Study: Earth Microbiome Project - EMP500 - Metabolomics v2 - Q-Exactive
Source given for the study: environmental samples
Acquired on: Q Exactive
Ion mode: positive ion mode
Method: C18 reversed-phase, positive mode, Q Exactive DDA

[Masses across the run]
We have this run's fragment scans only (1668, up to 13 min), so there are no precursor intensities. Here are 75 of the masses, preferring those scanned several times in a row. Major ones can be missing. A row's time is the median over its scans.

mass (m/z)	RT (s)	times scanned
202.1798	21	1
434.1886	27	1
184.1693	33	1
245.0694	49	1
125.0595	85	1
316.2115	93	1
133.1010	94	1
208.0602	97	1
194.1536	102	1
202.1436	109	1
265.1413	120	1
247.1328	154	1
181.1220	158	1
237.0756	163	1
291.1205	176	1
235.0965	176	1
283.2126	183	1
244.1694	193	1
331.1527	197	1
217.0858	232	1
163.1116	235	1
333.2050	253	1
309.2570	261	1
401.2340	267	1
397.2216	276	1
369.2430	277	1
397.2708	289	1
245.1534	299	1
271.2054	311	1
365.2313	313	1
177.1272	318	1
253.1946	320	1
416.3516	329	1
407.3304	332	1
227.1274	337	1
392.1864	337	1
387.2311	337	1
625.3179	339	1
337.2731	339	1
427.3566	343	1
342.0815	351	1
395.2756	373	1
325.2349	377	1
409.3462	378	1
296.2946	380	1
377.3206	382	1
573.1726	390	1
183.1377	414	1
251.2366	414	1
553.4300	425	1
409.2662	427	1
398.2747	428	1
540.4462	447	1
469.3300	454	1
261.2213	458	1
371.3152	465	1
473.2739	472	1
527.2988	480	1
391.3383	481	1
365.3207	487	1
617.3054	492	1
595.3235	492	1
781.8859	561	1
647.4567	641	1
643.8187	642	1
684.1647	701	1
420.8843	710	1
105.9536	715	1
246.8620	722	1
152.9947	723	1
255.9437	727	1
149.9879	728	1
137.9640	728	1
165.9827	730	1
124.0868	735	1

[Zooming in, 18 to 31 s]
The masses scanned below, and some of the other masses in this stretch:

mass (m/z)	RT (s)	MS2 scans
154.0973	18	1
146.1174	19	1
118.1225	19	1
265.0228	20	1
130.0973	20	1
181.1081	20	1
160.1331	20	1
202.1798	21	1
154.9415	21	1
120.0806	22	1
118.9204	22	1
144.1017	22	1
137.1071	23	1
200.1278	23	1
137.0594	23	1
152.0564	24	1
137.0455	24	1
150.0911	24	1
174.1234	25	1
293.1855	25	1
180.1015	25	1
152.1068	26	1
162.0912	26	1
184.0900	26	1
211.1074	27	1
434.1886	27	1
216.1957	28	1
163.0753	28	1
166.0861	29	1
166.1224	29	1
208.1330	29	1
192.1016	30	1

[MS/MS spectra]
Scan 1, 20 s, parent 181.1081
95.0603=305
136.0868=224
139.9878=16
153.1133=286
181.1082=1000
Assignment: The ion is C8H13N4O+. Confidence 0.99.
Peaks: 181.1082 precursor; 153.1133 C7H13N4+ (CO lost); 136.0868 C7H10N3+ (CH3NO lost); 95.0603 C5H7N2+ (C3H6N2O lost)

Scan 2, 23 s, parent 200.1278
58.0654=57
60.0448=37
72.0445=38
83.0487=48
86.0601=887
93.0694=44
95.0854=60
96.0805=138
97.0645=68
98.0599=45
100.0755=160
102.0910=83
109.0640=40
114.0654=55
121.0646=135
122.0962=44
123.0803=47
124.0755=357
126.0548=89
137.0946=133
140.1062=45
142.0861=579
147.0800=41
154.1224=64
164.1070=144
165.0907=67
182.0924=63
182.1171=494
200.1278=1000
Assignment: The ion is C10H18NO3+. Confidence 0.99.
Peaks: 200.1278 precursor; 182.1171 C10H16NO2+ (H2O lost); 165.0907 C10H13O2+ (H2O + NH3 lost); 164.1070 C10H14NO+ (2 H2O lost); 154.1224 C9H16NO+ (CH2O2 lost); 147.0800 C10H11O+ (2 H2O + NH3 lost); 142.0861 C7H12NO2+ (C3H6O lost); 140.1062 C8H14NO+ (C2H4O2 lost); 126.0548 C6H8NO2+ (C4H10O lost); 124.0755 C7H10NO+ (C3H8O2 lost); 123.0803 C8H11O+ (C2H7NO2 lost); 122.0962 C8H12N+ (C2H6O3 lost); 121.0646 C8H9O+; 109.0640 C7H9O+ (C3H9NO2 lost); 102.0910 C5H12NO+ (C5H6O2 lost); 100.0755 C5H10NO+; 98.0599 C5H8NO+; 97.0645 C6H9O+; 96.0805 C6H10N+; 95.0854 C7H11+; 93.0694 C7H9+; 86.0601 C4H8NO+; 83.0487 C5H7O+; 72.0445 C3H6NO+; 60.0448 C2H6NO+; 58.0654 C3H8N+

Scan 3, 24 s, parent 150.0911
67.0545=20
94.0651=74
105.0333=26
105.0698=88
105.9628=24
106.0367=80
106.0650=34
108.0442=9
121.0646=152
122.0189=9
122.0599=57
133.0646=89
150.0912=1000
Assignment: The ion is C9H12NO+. Confidence 1.00.
Peaks: 150.0912 precursor; 133.0646 C9H9O+ (NH3 lost); 122.0599 C7H8NO+ (C2H4 lost); 121.0646 C8H9O+ (CH3N lost); 108.0442 C6H6NO+ (C3H6 lost); 106.0650 C7H8N+ (C2H4O lost); 105.0698 C8H9+ (CH3NO lost); 105.0333 C7H5O+ (C2H7N lost); 94.0651 C6H8N+ (C3H4O lost); 67.0545 C5H7+ (C4H5NO lost)

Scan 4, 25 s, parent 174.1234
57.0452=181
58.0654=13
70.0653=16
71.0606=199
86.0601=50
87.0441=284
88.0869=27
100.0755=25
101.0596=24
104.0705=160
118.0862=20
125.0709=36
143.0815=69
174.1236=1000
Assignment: C7H16N3O2+; most likely C7H15N3O2 as [M+H]+. No structure assigned. Confidence 0.98. Likely class: Carboxylic acids and derivatives.
Peaks: 174.1236 precursor; 143.0815 C6H11N2O2+ (CH5N lost); 125.0709 C6H9N2O+; 118.0862 C5H12NO2+ (C2H4N2 lost); 104.0705 C4H10NO2+ (C3H6N2 lost); 101.0596 C5H9O2+ (C2H7N3 lost); 100.0755 C5H10NO+ (C2H6N2O lost); 88.0869 C3H10N3+ (C4H6O2 lost); 87.0441 C4H7O2+ (C3H9N3 lost); 86.0601 C4H8NO+ (C3H8N2O lost); 71.0606 C3H7N2+; 70.0653 C4H8N+; 58.0654 C3H8N+; 57.0452 C2H5N2+
Structure candidates for C7H15N3O2 [M+H]+, most likely first: CN=C(NC)NCCCC(=O)O (in silico) (0.21); something else (0.79)

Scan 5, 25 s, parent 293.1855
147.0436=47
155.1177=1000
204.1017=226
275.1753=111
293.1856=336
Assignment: C16H25N2O3+; most likely C16H24N2O3 as [M+H]+. No structure assigned. Confidence 0.91.
Peaks: 293.1856 precursor; 275.1753 C16H23N2O2+ (H2O lost); 204.1017 C12H14NO2+ (C4H11NO lost); 155.1177 C8H15N2O+; 147.0436 C9H7O2+

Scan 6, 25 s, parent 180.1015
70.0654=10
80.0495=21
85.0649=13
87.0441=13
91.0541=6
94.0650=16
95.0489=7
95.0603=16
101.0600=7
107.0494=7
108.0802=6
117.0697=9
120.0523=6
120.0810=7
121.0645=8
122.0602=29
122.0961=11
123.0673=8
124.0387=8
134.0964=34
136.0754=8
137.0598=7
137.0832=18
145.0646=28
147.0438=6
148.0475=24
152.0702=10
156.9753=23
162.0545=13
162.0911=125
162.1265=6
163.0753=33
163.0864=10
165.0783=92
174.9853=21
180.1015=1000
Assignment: C10H14NO2+; most likely C10H13NO2 as [M+H]+. No structure assigned. Confidence 0.85.
Peaks: 180.1015 precursor; 165.0783 C9H11NO2+•; 163.0753 C10H11O2+ (NH3 lost); 162.0911 C10H12NO+ (H2O lost); 152.0702 C8H10NO2+ (C2H4 lost); 145.0646 C10H9O+ (H2O + NH3 lost); 137.0832 C8H11NO+•; 137.0598 C8H9O2+ (C2H5N lost); 136.0754 C8H10NO+ (C2H4O lost); 134.0964 C9H12N+ (CH2O2 lost); 124.0387 C6H6NO2+ (C4H8 lost); 122.0961 C8H12N+ (C2H2O2 lost); 122.0602 C7H8NO+ (C3H6O lost); 121.0645 C8H9O+ (C2H5NO lost); 120.0810 C8H10N+ (C2H4O2 lost); 117.0697 C9H9+ (CH5NO2 lost); 108.0802 C7H10N+ (C3H4O2 lost); 107.0494 C7H7O+ (C3H7NO lost); 101.0600 C5H9O2+ (C5H5N lost); 95.0489 C6H7O+ (C4H7NO lost); 94.0650 C6H8N+ (C4H6O2 lost); 91.0541 C7H7+ (C3H7NO2 lost); 87.0441 C4H7O2+ (C6H7N lost); 85.0649 C5H9O+ (C5H5NO lost); 80.0495 C5H6N+; 70.0654 C4H8N+
Structure candidates for C10H13NO2 [M+H]+, most likely first: Salsolinol, CC1NCCc2cc(O)c(O)cc21 (0.20); 2-ethyl-7-hydroxy-6,7-dihydro-5H-indolizin-3-one, CCC1=CC2=CC(O)CCN2C1=O (0.04); something else (0.76)

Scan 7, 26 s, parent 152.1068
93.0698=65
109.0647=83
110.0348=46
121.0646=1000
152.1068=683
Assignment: The ion is C9H14NO+. Confidence 1.00.
Peaks: 152.1068 precursor; 121.0646 C8H9O+ (CH5N lost); 109.0647 C7H9O+ (C2H5N lost); 93.0698 C7H9+ (C2H5NO lost)

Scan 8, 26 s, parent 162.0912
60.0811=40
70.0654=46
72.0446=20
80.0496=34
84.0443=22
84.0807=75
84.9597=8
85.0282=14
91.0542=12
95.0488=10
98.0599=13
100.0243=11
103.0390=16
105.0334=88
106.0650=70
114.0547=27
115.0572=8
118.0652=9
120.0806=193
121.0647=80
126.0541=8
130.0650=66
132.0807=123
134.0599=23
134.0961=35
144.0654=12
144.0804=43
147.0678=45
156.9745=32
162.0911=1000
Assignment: Appears at about the same time as scan 6, and the two masses fit one molecule, C10H13NO2, as [M+H]+ there and [M+H-H2O]+ here. The ion is then C10H12NO+.
Peaks: 162.0911 precursor; 147.0678 C9H9NO+•; 144.0804 C10H10N+ (H2O lost); 134.0961 C9H12N+ (CO lost); 134.0599 C8H8NO+ (C2H4 lost); 132.0807 C9H10N+ (CH2O lost); 130.0650 C9H8N+ (CH4O lost); 121.0647 C8H9O+ (C2H3N lost); 120.0806 C8H10N+ (C2H2O lost); 118.0652 C8H8N+ (C2H4O lost); 106.0650 C7H8N+ (C3H4O lost); 105.0334 C7H5O+ (C3H7N lost); 98.0599 C5H8NO+ (C5H4 lost); 95.0488 C6H7O+ (C4H5N lost); 91.0542 C7H7+ (C3H5NO lost); 84.0443 C4H6NO+ (C6H6 lost); 80.0496 C5H6N+ (C5H6O lost); 72.0446 C3H6NO+ (C7H6 lost); 70.0654 C4H8N+ (C6H4O lost)

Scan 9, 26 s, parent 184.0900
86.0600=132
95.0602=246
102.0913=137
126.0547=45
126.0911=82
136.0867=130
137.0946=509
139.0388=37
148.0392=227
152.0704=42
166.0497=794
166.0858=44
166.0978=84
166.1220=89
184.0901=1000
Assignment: Mass differences fit CH4S to 136.0867. Low-mass fragments fit 136.0867 C7H10N3+, 95.0602 C5H7N2+.

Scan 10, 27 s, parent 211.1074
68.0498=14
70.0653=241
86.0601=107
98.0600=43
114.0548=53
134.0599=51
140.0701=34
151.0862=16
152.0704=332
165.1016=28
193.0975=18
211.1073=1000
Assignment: C10H15N2O3+; most likely C10H14N2O3 as [M+H]+. No structure assigned. Confidence 0.84. Likely class: Carboxylic acids and derivatives.
Peaks: 211.1073 precursor; 193.0975 C10H13N2O2+ (H2O lost); 165.1016 C9H13N2O+ (CH2O2 lost); 152.0704 C8H10NO2+ (C2H5NO lost); 151.0862 C8H11N2O+ (C2H4O2 lost); 140.0701 C7H10NO2+ (C3H5NO lost); 134.0599 C8H8NO+ (C2H7NO2 lost); 114.0548 C5H8NO2+ (C5H7NO lost); 98.0600 C5H8NO+; 86.0601 C4H8NO+; 70.0653 C4H8N+; 68.0498 C4H6N+
Structure candidates for C10H14N2O3 [M+H]+, most likely first: Cyclic-Pro-hyp, O=C1C2CC(O)CN2C(=O)C2CCCN12 (0.45); something else (0.55)

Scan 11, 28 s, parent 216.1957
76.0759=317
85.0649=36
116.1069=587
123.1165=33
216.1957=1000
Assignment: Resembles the [M+H]+ spectrum of 4-Hydroxy-1-(2-hydroxyethyl)-2,2,6,6-tetramethylpiperidine (CC1(C)CC(O)CC(C)(C)N1CCO, m/z 202.1802); the precursor differs by +CH2. (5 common, 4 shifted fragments) That gives C12H25NO2 ([M+H]+). Treat the relationship as a lead only.
Peaks: 216.1957 precursor; 123.1165 C9H15+; 116.1069 C6H14NO+; 85.0649 C5H9O+; 76.0759 C3H10NO+

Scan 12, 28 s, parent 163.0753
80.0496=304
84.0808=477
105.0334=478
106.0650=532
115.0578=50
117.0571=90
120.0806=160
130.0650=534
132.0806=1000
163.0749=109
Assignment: Low-mass fragments fit 106.0650 C7H8N+, 84.0808 C5H10N+.

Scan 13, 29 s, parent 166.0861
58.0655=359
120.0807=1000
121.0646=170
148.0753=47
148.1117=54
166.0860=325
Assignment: The ion is C9H12NO2+. Confidence 1.00.
Peaks: 166.0860 precursor; 148.0753 C9H10NO+ (H2O lost); 121.0646 C8H9O+ (CH3NO lost); 120.0807 C8H10N+ (CH2O2 lost); 58.0655 C3H8N+

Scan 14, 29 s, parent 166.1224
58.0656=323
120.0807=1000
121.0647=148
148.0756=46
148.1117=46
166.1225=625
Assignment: The ion is C10H16NO+. Confidence 1.00.
Peaks: 166.1225 precursor; 148.1117 C10H14N+ (H2O lost); 121.0647 C8H9O+ (C2H7N lost); 120.0807 C8H10N+ (C2H6O lost); 58.0656 C3H8N+

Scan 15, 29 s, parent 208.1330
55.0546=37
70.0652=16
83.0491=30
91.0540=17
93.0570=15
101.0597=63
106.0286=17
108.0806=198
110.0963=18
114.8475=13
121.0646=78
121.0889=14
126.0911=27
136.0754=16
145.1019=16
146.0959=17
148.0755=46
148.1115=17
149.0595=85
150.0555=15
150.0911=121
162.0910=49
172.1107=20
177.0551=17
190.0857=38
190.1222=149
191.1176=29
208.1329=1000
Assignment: The ion is C12H18NO2+. This scan alone may not settle the call. Confidence 0.97.
Peaks: 208.1329 precursor; 190.1222 C12H16NO+ (H2O lost); 162.0910 C10H12NO+ (C2H6O lost); 150.0911 C9H12NO+ (C3H6O lost); 150.0555 C8H8NO2+ (C4H10 lost); 149.0595 C9H9O2+ (C3H9N lost); 148.1115 C10H14N+ (C2H4O2 lost); 148.0755 C9H10NO+ (C3H8O lost); 146.0959 C10H12N+ (C2H6O2 lost); 145.1019 C11H13+ (CH5NO2 lost); 136.0754 C8H10NO+ (C4H8O lost); 126.0911 C7H12NO+ (C5H6O lost); 121.0646 C8H9O+ (C4H9NO lost); 110.0963 C7H12N+ (C5H6O2 lost); 108.0806 C7H10N+; 106.0286 C6H4NO+; 101.0597 C5H9O2+; 91.0540 C7H7+; 83.0491 C5H7O+; 70.0652 C4H8N+; 55.0546 C4H7+

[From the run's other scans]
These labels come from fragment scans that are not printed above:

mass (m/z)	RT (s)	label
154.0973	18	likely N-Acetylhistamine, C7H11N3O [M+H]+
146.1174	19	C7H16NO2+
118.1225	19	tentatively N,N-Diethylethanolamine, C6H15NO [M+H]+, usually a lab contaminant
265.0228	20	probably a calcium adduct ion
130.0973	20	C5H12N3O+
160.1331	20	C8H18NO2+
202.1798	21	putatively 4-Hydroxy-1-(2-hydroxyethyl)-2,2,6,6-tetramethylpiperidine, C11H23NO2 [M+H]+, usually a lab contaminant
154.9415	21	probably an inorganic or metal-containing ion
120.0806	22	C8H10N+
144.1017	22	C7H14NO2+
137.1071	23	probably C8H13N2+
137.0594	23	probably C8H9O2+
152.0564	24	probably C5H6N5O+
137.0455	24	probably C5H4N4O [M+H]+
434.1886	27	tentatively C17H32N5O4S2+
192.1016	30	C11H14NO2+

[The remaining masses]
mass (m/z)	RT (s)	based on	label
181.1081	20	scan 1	C8H13N4O+
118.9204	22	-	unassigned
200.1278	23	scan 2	C10H18NO3+
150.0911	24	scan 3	C9H12NO+
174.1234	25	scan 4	probably C7H15N3O2 [M+H]+
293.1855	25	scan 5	probably C16H24N2O3 [M+H]+
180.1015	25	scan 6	probably C10H13NO2 [M+H]+
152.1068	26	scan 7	C9H14NO+
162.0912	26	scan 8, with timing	probably [M+H-H2O]+ of the molecule that gives 180.1015 (C10H13NO2)
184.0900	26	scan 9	unassigned
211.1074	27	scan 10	probably C10H14N2O3 [M+H]+
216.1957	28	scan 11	probably C12H25NO2 [M+H]+
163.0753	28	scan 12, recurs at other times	unassigned (perhaps background, or a peak's tail)
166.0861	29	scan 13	C9H12NO2+
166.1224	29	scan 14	C10H16NO+
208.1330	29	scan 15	probably C12H18NO2+

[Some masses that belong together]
- At 25 s, 2 masses probably come from one molecule, C10H13NO2: 180.1015 [M+H]+ and 162.0912 [M+H-H2O]+.